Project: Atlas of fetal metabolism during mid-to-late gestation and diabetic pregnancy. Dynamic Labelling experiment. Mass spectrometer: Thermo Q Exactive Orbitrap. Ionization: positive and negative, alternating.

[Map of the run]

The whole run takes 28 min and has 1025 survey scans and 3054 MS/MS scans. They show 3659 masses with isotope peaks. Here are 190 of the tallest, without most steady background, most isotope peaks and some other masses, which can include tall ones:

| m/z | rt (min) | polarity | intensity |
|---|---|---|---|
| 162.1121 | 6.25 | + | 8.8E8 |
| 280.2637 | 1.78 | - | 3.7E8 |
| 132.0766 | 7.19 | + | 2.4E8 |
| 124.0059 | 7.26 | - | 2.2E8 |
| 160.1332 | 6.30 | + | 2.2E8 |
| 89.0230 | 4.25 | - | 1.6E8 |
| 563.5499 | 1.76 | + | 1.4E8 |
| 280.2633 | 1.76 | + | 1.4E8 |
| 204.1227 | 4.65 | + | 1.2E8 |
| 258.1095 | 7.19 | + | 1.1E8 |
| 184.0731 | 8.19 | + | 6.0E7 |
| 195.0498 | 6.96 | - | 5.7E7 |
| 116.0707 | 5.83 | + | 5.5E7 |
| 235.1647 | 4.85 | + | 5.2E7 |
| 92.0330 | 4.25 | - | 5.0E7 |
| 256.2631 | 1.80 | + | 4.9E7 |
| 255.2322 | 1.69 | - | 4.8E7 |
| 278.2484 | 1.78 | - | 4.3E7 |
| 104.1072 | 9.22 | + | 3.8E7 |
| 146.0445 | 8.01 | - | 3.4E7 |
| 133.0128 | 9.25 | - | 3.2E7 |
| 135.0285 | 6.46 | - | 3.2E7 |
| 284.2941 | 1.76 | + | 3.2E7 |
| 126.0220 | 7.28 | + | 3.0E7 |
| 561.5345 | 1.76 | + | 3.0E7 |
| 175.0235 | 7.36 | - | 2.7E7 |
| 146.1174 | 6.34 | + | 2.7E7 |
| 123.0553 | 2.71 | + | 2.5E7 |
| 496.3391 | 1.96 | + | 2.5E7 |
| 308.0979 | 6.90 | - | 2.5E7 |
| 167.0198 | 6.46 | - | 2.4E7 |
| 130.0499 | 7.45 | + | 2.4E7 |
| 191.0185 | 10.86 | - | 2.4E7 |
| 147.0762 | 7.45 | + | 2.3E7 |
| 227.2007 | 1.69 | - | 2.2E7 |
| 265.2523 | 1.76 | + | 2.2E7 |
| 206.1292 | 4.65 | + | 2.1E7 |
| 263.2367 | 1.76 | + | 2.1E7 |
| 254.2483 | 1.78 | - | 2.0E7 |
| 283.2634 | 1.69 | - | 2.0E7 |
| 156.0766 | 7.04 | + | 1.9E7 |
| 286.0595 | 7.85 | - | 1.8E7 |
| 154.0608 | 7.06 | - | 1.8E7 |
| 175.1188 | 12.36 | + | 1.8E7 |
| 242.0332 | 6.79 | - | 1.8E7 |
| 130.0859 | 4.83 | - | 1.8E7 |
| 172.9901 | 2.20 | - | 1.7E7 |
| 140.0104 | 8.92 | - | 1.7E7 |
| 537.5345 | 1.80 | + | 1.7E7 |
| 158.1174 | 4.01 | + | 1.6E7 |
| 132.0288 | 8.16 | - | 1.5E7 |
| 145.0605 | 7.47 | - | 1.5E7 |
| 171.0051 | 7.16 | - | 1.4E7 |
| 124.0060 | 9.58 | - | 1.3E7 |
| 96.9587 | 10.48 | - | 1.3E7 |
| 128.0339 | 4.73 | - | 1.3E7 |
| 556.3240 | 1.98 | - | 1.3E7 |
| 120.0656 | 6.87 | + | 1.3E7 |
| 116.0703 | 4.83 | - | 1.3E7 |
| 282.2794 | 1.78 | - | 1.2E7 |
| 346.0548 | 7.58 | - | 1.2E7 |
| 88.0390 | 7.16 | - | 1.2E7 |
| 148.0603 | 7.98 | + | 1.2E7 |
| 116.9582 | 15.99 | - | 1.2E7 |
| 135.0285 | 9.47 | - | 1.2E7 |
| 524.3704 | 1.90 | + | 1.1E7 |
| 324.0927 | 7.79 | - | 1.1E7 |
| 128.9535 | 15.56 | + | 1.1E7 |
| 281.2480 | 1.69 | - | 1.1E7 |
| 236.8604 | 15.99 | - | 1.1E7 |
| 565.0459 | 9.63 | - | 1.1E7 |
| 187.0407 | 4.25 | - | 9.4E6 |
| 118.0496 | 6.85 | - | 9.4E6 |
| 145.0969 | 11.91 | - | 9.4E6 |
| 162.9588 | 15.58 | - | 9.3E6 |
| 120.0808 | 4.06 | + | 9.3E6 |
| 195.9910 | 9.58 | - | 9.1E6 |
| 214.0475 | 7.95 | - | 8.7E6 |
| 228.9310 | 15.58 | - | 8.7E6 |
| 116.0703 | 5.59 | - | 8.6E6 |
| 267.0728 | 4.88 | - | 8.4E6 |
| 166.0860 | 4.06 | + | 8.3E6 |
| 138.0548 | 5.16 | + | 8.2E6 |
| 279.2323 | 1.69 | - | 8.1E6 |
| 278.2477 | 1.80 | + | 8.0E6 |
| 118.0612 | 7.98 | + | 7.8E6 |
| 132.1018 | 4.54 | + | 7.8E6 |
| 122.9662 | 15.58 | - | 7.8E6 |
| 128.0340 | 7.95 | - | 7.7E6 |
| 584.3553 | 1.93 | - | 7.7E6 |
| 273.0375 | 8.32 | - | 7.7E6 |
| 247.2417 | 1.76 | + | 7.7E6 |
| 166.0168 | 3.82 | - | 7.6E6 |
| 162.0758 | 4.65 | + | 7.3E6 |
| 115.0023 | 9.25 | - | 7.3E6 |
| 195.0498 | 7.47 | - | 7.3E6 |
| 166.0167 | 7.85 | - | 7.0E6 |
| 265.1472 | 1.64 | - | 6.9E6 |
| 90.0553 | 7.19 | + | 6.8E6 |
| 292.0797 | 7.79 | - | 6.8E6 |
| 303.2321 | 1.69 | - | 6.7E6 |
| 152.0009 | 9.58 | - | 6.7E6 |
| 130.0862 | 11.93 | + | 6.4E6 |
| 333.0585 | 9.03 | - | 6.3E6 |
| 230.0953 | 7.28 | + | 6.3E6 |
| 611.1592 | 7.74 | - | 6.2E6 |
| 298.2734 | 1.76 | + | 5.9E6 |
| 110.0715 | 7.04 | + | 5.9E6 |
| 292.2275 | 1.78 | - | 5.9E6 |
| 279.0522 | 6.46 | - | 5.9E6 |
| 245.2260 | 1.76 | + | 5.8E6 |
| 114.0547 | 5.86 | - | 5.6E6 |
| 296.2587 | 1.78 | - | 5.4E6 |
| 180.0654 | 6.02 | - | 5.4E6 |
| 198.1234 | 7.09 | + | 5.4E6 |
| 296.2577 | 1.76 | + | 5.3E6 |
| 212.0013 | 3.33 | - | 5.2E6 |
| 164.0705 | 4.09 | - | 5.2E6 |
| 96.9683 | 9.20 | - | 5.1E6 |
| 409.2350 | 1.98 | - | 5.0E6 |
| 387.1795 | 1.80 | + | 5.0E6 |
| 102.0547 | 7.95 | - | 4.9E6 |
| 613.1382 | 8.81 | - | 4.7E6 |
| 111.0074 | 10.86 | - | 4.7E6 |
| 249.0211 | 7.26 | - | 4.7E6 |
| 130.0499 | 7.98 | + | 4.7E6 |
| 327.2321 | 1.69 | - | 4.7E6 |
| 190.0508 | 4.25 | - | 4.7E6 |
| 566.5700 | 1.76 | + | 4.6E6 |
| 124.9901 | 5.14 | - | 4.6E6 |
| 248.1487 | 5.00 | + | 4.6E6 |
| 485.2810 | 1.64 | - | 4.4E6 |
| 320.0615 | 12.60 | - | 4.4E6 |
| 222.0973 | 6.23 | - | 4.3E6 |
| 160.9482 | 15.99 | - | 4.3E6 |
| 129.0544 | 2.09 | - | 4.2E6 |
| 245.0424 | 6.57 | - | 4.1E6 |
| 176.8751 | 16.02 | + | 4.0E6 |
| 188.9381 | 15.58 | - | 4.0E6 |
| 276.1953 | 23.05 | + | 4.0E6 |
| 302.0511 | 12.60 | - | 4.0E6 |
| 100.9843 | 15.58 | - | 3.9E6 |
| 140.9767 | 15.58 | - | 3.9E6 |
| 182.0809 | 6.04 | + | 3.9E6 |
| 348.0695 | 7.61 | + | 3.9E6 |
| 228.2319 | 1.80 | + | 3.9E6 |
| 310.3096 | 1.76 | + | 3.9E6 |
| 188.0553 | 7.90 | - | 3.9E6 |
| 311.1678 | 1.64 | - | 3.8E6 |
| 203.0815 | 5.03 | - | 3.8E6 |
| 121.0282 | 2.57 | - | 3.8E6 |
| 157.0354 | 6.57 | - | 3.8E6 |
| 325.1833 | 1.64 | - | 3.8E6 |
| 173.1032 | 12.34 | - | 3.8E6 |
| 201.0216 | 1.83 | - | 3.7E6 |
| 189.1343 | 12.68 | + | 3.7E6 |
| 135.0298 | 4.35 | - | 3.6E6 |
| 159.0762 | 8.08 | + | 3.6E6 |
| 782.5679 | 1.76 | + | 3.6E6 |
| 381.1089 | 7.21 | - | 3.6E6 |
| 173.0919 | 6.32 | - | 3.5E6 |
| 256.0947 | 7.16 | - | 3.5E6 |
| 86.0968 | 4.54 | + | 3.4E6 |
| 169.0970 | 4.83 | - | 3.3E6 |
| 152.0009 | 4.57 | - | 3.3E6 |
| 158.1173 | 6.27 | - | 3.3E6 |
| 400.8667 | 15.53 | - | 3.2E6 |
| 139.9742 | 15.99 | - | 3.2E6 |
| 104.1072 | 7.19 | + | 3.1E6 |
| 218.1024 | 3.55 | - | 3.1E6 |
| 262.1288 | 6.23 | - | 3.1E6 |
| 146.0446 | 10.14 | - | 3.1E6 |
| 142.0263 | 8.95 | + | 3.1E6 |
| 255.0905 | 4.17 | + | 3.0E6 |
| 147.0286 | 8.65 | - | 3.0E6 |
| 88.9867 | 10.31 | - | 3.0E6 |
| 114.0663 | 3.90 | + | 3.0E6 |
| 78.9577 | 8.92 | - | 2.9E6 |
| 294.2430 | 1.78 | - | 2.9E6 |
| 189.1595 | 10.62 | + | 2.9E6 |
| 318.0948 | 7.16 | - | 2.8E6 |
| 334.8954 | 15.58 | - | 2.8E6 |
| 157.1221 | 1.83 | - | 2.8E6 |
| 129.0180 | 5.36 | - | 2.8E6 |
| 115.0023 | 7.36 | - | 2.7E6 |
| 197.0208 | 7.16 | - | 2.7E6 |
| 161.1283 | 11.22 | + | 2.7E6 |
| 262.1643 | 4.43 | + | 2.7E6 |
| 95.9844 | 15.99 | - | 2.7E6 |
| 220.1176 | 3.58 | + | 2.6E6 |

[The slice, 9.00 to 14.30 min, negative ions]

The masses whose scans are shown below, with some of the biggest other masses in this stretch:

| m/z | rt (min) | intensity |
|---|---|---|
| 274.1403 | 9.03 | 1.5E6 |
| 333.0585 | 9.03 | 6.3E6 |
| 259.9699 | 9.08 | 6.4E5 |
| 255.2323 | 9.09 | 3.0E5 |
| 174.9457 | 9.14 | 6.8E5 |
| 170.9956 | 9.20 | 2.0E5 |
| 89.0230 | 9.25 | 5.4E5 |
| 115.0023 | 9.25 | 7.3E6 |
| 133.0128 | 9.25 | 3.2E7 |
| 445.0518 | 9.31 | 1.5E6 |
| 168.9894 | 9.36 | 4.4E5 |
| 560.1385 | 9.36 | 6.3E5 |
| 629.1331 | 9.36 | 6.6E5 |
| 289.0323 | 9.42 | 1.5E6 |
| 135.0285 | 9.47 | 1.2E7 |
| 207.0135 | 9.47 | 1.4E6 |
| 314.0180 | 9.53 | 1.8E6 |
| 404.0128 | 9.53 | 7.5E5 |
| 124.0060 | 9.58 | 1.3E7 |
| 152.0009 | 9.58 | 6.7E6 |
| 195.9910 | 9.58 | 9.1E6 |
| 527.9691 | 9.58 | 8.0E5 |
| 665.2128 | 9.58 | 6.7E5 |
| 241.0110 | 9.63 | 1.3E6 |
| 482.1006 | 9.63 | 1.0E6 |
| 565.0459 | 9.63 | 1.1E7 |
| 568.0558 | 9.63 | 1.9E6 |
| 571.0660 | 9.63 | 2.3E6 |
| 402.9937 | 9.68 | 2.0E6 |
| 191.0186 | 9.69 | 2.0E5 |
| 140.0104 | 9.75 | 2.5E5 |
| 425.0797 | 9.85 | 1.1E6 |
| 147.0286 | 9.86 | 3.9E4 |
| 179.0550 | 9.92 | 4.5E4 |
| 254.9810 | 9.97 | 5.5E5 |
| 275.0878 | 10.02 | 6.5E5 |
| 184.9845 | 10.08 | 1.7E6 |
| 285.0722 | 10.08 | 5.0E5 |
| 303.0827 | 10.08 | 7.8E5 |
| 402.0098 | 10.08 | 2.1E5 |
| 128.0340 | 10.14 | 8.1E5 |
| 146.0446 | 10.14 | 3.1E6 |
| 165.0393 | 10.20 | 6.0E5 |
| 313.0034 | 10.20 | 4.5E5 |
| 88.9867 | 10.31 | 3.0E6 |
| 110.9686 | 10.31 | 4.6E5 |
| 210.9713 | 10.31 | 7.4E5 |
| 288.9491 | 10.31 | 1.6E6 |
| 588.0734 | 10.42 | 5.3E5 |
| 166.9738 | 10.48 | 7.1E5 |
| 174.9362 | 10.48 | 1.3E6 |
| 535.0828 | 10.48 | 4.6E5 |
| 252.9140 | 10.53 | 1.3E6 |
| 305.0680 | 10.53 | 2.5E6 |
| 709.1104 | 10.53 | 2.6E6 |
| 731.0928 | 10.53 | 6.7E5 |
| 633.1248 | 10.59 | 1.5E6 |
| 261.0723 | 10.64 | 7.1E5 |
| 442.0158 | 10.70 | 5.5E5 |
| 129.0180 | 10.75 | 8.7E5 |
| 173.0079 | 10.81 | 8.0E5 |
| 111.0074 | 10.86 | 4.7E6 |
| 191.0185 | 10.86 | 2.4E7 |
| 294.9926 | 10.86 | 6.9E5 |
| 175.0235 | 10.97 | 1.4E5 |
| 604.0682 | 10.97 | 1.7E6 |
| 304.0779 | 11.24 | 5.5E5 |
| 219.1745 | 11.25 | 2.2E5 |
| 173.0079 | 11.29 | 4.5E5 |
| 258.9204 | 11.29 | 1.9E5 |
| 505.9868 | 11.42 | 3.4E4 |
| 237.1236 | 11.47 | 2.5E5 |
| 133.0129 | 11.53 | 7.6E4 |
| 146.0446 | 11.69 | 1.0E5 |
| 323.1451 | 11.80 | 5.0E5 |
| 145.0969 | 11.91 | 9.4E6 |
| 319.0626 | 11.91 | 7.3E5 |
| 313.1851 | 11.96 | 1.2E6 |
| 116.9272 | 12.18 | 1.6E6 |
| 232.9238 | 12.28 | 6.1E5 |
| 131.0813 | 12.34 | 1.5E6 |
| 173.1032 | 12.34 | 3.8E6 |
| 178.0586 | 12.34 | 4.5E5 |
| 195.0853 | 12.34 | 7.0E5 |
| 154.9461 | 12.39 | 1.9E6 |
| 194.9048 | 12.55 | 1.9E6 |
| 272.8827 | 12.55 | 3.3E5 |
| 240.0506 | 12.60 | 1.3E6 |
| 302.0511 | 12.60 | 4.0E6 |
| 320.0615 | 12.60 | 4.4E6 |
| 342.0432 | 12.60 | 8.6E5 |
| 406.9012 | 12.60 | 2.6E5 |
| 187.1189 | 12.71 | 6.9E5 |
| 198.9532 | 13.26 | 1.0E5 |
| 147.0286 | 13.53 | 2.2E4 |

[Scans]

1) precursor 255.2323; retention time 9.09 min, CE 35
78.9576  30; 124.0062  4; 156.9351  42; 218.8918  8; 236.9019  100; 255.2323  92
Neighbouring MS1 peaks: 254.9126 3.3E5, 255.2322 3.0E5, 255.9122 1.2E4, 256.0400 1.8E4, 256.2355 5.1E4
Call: Ion formula probably C16H31O2-. Much of the strong signal is not assigned to this ion. The spectrum may be mixed.

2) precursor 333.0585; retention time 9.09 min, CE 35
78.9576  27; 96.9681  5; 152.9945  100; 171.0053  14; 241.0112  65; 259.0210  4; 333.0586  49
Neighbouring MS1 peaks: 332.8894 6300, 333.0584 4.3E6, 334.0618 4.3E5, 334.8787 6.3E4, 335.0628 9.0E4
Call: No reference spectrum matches. Ranked ion formulas (unconfirmed): C11H13N2O10-, score 0.18. Precursor loses C6H10O5 to 171.0053.

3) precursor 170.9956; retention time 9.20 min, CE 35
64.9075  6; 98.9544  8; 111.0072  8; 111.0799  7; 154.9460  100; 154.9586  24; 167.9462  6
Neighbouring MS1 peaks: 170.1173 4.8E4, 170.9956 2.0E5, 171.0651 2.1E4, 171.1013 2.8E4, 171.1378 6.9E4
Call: Reads as inorganic or metal-containing ion.

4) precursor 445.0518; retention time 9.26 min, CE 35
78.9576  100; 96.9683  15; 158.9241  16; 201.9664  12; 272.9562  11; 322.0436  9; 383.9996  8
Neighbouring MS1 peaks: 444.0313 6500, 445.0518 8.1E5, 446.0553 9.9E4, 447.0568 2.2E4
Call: [M-H]- of C11H20N4O11P2, probably Cdp-ethanolamine, NCCOP(=O)(O)OP(=O)(O)OCC1OC(n2ccc(N)nc2=O)C(O)C1O.

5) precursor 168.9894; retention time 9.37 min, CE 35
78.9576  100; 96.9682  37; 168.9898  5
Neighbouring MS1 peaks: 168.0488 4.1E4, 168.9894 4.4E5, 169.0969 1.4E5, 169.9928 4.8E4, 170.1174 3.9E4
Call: Ion formula C3H6O6P-; adduct and structure open.

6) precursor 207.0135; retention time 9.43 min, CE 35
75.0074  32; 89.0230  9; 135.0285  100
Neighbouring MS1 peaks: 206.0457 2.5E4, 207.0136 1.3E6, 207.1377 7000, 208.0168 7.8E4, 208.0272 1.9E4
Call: Ion formula C6H7O8-; adduct and structure open. This scan alone may not settle the call.

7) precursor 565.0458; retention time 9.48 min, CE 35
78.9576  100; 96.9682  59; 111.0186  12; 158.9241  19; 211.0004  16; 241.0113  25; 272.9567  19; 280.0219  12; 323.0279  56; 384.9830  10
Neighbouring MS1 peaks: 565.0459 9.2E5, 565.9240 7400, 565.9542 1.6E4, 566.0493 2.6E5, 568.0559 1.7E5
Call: Ion formula C15H23N2O17P2-; adduct and structure open. This scan alone may not settle the call.

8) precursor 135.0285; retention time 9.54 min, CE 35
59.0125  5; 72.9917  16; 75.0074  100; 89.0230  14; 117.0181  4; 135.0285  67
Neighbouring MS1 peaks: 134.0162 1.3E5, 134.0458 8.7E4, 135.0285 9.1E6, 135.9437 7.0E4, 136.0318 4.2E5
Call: Ion formula C4H7O5-; adduct and structure open.

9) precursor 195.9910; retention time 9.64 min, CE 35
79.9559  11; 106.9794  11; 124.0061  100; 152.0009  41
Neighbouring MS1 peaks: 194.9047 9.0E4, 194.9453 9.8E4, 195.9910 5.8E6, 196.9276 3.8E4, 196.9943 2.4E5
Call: Likely formula C4H7NO6S ([M-H]-, ion C4H6NO6S-).

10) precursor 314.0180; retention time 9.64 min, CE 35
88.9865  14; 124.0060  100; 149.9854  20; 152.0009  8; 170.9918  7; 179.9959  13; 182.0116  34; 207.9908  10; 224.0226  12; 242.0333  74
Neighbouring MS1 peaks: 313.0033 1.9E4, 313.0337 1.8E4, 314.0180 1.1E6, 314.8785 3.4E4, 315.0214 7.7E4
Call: Ion formula C8H12NO10S-; adduct and structure open.

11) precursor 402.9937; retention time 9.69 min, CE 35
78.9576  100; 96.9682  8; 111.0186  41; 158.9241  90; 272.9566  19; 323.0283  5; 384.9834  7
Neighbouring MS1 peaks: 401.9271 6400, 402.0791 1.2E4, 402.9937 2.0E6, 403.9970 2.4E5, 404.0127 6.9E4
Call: [M-H]- of C9H14N2O12P2, probably Uridine 5'-diphosphate, O=c1ccn(C2OC(COP(=O)(O)OP(=O)(O)O)C(O)C2O)c(=O)[nH]1.

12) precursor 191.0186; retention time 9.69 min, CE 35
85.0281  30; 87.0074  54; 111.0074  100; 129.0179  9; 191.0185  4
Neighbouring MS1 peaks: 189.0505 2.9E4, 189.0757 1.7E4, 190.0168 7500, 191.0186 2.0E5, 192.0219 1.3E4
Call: Ion formula C6H7O7-; adduct and structure open. This scan alone may not settle the call.

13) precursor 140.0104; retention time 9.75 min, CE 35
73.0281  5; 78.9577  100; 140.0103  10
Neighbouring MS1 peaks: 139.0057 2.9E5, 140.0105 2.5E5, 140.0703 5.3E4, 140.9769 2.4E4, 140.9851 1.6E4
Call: [M-H]- of C2H8NO4P; best candidate, uncertain: Ethanolamine phosphate, NCCOP(=O)(O)O.

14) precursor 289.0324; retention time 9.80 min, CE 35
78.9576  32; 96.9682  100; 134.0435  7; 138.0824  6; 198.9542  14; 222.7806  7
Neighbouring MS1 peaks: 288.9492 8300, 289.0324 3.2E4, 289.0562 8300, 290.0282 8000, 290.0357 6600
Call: Ion formula probably C7H14O10P-. This spectrum alone may not be enough to confirm it.

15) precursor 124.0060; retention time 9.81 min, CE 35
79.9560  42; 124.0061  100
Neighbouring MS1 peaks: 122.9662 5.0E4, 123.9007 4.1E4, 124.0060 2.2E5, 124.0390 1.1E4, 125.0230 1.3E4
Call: Reads as inorganic or metal-containing ion.

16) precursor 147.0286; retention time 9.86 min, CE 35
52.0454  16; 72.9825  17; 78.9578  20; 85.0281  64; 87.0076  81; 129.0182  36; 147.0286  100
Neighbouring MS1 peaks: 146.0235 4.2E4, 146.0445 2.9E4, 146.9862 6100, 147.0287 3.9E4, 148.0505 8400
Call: Ion formula C5H7O5-; adduct and structure open. This scan alone may not settle the call.

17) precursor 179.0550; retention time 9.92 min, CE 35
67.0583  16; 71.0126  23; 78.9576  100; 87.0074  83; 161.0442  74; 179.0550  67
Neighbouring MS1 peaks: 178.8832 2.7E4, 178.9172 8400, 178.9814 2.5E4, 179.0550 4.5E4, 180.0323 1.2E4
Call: Likely formula C6H12O6 ([M-H]-, ion C6H11O6-). The spectrum may be mixed.

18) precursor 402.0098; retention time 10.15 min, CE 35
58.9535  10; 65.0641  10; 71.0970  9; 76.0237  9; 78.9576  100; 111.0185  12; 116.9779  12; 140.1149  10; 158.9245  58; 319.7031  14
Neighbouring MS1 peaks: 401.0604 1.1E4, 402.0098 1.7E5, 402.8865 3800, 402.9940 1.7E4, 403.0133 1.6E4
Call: [M-H]- of C9H15N3O11P2; best candidate, uncertain: Cytidine 5'-diphosphate, N=c1ccn(C2OC(COP(=O)(O)OP(=O)(O)O)C(O)C2O)c(O)n1.

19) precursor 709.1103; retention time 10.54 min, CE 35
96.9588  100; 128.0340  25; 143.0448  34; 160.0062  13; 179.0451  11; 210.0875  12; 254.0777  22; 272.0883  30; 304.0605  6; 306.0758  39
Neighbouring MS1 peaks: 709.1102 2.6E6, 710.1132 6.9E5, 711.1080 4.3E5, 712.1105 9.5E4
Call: Ion C38H22FN6O4S2-; neutral C38H23FN6O4S2, RDBE 30; structure open.
Assigned peaks: m/z 96.9588 CH2FS2-

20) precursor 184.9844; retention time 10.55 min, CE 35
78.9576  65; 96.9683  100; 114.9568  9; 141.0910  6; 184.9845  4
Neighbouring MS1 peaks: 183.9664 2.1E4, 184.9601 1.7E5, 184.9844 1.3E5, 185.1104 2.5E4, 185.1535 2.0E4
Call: Reads as inorganic or metal-containing ion. The spectrum may be mixed.

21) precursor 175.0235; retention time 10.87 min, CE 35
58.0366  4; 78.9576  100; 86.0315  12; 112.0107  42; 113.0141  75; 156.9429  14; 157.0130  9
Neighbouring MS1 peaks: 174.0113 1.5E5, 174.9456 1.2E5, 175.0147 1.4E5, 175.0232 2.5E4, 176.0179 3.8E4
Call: Ion formula probably C6H7O6-. Another ion of the same compound would help confirm this. Much of the strong signal is not assigned to this ion. The spectrum may be mixed.

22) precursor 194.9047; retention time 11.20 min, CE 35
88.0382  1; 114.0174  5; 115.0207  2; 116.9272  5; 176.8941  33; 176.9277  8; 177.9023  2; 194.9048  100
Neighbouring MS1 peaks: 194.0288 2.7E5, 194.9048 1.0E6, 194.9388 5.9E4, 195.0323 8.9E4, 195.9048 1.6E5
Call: Reads as inorganic or metal-containing ion.

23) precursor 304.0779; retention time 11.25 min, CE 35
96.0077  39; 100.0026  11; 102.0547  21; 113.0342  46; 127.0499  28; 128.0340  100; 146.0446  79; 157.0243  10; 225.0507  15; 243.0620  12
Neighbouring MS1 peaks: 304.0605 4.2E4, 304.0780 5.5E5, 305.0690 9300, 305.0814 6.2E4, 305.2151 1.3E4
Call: Likely formula C10H15N3O8 ([M-H]-, ion C10H14N3O8-).

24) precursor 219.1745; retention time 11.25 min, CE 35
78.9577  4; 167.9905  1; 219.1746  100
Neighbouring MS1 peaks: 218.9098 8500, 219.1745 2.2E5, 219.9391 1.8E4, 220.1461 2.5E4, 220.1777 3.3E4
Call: Ion formula probably C15H23O-. This scan alone may not settle the call.

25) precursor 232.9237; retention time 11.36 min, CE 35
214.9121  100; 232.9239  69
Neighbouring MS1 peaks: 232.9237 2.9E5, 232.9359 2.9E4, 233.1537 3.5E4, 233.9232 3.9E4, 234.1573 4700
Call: Reads as inorganic or metal-containing ion.

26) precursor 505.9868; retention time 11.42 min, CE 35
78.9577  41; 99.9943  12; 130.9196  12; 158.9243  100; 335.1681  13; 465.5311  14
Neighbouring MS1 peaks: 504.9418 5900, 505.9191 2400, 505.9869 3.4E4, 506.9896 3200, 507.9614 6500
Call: Ion formula probably C10H15N5O13P3-. Much of the strong signal is not assigned to this ion.

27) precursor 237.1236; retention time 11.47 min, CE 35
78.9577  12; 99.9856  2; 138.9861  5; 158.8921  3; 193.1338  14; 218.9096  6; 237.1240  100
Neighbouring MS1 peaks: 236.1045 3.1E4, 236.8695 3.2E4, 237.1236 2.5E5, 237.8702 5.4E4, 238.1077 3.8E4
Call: Ion formula probably C12H17N2O3-. This scan alone may not settle the call.

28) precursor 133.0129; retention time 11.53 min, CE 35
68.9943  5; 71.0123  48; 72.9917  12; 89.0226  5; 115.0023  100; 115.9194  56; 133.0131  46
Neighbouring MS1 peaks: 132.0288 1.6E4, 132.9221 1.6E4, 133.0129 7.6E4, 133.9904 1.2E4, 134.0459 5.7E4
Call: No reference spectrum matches. Formula: undetermined. Precursor loses H2O to 115.0023, C2H4O2 to 72.9917.

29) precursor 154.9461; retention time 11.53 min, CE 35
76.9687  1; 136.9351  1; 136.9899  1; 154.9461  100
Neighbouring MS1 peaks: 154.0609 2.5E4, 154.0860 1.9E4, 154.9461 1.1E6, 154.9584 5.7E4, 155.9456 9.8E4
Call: Reads as inorganic or metal-containing ion. This scan alone may not settle the call.

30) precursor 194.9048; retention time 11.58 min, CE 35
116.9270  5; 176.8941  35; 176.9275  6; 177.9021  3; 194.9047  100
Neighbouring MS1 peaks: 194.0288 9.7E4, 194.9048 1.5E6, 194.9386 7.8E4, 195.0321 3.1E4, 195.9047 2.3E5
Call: Reads as inorganic or metal-containing ion.

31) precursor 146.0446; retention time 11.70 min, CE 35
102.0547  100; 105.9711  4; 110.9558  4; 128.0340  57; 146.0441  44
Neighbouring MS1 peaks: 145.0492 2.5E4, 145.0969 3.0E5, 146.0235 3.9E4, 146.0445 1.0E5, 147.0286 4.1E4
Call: Ion formula C5H8NO4-; adduct and structure open. This scan alone may not settle the call.

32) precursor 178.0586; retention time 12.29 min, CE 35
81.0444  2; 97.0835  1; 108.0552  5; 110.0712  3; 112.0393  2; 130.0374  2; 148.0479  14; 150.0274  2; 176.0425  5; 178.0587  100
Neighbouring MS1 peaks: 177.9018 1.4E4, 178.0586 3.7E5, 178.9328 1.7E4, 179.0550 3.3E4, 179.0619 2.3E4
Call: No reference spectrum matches. Formula: undetermined. Precursor loses C2H4 to 150.0274, CH2O to 148.0479.

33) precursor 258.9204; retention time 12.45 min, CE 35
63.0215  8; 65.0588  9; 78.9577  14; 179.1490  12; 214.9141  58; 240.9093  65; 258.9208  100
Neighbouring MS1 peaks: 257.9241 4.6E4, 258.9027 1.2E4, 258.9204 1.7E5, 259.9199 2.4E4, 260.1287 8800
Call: Reads as inorganic or metal-containing ion.

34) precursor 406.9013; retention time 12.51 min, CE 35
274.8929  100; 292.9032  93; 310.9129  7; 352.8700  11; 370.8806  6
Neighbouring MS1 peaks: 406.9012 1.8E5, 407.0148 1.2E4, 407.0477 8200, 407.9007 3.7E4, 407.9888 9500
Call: Reads as inorganic or metal-containing ion.

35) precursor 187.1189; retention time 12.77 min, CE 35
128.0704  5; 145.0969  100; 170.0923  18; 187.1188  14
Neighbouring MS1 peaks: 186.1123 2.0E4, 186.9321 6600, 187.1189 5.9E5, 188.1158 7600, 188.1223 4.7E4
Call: Likely formula C7H16N4O2 ([M-H]-, ion C7H15N4O2-).

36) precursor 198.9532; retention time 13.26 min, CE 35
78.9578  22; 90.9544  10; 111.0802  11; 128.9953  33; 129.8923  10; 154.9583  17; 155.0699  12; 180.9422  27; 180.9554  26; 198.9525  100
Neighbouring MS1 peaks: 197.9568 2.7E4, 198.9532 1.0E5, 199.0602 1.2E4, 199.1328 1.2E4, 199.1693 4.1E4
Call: Reads as inorganic or metal-containing ion. The spectrum may be mixed.

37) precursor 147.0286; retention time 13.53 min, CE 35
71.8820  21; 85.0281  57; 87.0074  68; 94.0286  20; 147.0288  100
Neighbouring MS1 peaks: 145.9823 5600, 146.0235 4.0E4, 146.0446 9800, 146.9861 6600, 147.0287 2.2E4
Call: Ion formula C5H7O5-; adduct and structure open. This scan alone may not settle the call.

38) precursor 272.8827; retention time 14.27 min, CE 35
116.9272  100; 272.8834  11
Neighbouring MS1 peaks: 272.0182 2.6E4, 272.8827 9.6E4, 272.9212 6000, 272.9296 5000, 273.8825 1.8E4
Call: Reads as inorganic or metal-containing ion.

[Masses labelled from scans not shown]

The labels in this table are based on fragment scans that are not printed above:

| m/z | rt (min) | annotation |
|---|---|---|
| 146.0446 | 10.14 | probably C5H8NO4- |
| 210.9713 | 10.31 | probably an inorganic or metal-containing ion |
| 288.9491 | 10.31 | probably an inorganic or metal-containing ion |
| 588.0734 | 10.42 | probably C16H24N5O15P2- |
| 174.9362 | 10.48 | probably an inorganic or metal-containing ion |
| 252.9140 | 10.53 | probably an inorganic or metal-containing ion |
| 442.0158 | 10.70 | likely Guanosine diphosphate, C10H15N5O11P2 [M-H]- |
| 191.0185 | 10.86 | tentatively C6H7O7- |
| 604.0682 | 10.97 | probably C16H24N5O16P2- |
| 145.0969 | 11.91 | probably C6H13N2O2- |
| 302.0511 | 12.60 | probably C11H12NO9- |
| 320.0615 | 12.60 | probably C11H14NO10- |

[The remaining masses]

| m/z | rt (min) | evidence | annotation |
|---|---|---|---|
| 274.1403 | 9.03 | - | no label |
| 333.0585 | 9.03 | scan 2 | no label |
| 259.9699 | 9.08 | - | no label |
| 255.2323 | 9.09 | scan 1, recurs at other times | tentatively C16H31O2- (the spectrum may be mixed) (perhaps background, or a peak's tail) |
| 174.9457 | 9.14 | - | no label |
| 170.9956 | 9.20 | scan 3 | probably an inorganic or metal-containing ion |
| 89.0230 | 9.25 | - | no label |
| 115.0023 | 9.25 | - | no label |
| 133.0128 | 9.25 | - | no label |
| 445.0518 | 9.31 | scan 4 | likely Cdp-ethanolamine, C11H20N4O11P2 [M-H]- |
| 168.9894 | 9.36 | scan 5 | probably C3H6O6P- |
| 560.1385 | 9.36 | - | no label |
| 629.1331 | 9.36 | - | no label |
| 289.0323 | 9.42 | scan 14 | tentatively C7H14O10P- |
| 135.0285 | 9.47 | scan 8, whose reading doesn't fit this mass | no label |
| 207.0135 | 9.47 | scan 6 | probably C6H7O8- |
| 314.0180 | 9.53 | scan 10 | probably C8H12NO10S- |
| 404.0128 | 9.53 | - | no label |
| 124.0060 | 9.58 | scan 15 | probably an inorganic or metal-containing ion |
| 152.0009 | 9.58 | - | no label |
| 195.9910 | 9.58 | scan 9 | probably C4H7NO6S [M-H]- |
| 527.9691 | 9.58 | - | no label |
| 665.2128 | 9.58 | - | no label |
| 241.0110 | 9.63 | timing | probably an in-source fragment of the molecule that gives 565.0459 (C15H23N2O17P2-) |
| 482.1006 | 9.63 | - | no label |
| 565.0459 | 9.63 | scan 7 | probably C15H23N2O17P2- |
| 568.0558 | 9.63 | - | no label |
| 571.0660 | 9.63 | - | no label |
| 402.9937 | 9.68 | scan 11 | likely Uridine 5'-diphosphate, C9H14N2O12P2 [M-H]- |
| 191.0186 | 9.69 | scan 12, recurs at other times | probably C6H7O7- (perhaps background, or a peak's tail) |
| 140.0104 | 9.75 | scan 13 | tentatively Ethanolamine phosphate, C2H8NO4P [M-H]- |
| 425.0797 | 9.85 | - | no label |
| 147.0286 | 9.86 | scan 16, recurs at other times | probably C5H7O5- (perhaps background, or a peak's tail) |
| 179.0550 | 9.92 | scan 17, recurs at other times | probably C6H12O6 [M-H]- (the spectrum may be mixed) (perhaps background, or a peak's tail) |
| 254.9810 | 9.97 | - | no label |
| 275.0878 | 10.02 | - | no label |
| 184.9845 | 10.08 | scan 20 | probably an inorganic or metal-containing ion |
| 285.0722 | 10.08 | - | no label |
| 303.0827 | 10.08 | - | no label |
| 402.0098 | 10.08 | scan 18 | tentatively Cytidine 5'-diphosphate, C9H15N3O11P2 [M-H]- |
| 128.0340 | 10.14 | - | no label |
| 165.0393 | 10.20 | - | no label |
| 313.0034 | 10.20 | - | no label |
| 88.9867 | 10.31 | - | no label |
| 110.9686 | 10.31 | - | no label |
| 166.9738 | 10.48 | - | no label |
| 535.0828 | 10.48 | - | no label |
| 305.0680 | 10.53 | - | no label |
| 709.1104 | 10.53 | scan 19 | C38H22FN6O4S2- |
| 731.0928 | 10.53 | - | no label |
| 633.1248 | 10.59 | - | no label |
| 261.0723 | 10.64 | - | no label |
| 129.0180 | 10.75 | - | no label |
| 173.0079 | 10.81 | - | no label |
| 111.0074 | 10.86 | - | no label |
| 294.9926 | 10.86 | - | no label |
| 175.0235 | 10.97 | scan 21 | tentatively C6H7O6- (the spectrum may be mixed) |
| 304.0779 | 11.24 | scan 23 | probably C10H15N3O8 [M-H]- |
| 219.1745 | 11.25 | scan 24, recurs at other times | tentatively C15H23O- (perhaps background, or a peak's tail) |
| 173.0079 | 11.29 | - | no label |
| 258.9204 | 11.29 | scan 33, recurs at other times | probably an inorganic or metal-containing ion (perhaps background, or a peak's tail) |
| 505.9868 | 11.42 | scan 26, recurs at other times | tentatively C10H15N5O13P3- (the spectrum may be mixed) (perhaps background, or a peak's tail) |
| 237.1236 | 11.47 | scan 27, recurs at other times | tentatively C12H17N2O3- (perhaps background, or a peak's tail) |
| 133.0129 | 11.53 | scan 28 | no label |
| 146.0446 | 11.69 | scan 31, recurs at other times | probably C5H8NO4- (perhaps background, or a peak's tail) |
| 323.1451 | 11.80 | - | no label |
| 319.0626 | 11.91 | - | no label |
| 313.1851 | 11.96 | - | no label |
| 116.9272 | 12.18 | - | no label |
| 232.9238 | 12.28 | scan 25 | probably an inorganic or metal-containing ion |
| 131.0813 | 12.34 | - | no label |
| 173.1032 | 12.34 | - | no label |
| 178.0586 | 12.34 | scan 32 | no label |
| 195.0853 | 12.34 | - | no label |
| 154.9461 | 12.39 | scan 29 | probably an inorganic or metal-containing ion |
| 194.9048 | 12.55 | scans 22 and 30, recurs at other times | probably an inorganic or metal-containing ion (perhaps background, or a peak's tail) |
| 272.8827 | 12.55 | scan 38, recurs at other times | probably an inorganic or metal-containing ion (perhaps background, or a peak's tail) |
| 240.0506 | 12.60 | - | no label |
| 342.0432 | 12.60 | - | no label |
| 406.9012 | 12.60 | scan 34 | probably an inorganic or metal-containing ion |
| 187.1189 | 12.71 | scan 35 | probably C7H16N4O2 [M-H]- |
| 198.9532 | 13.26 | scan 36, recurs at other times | probably an inorganic or metal-containing ion (perhaps background, or a peak's tail) |
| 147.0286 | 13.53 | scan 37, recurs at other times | probably C5H7O5- (perhaps background, or a peak's tail) |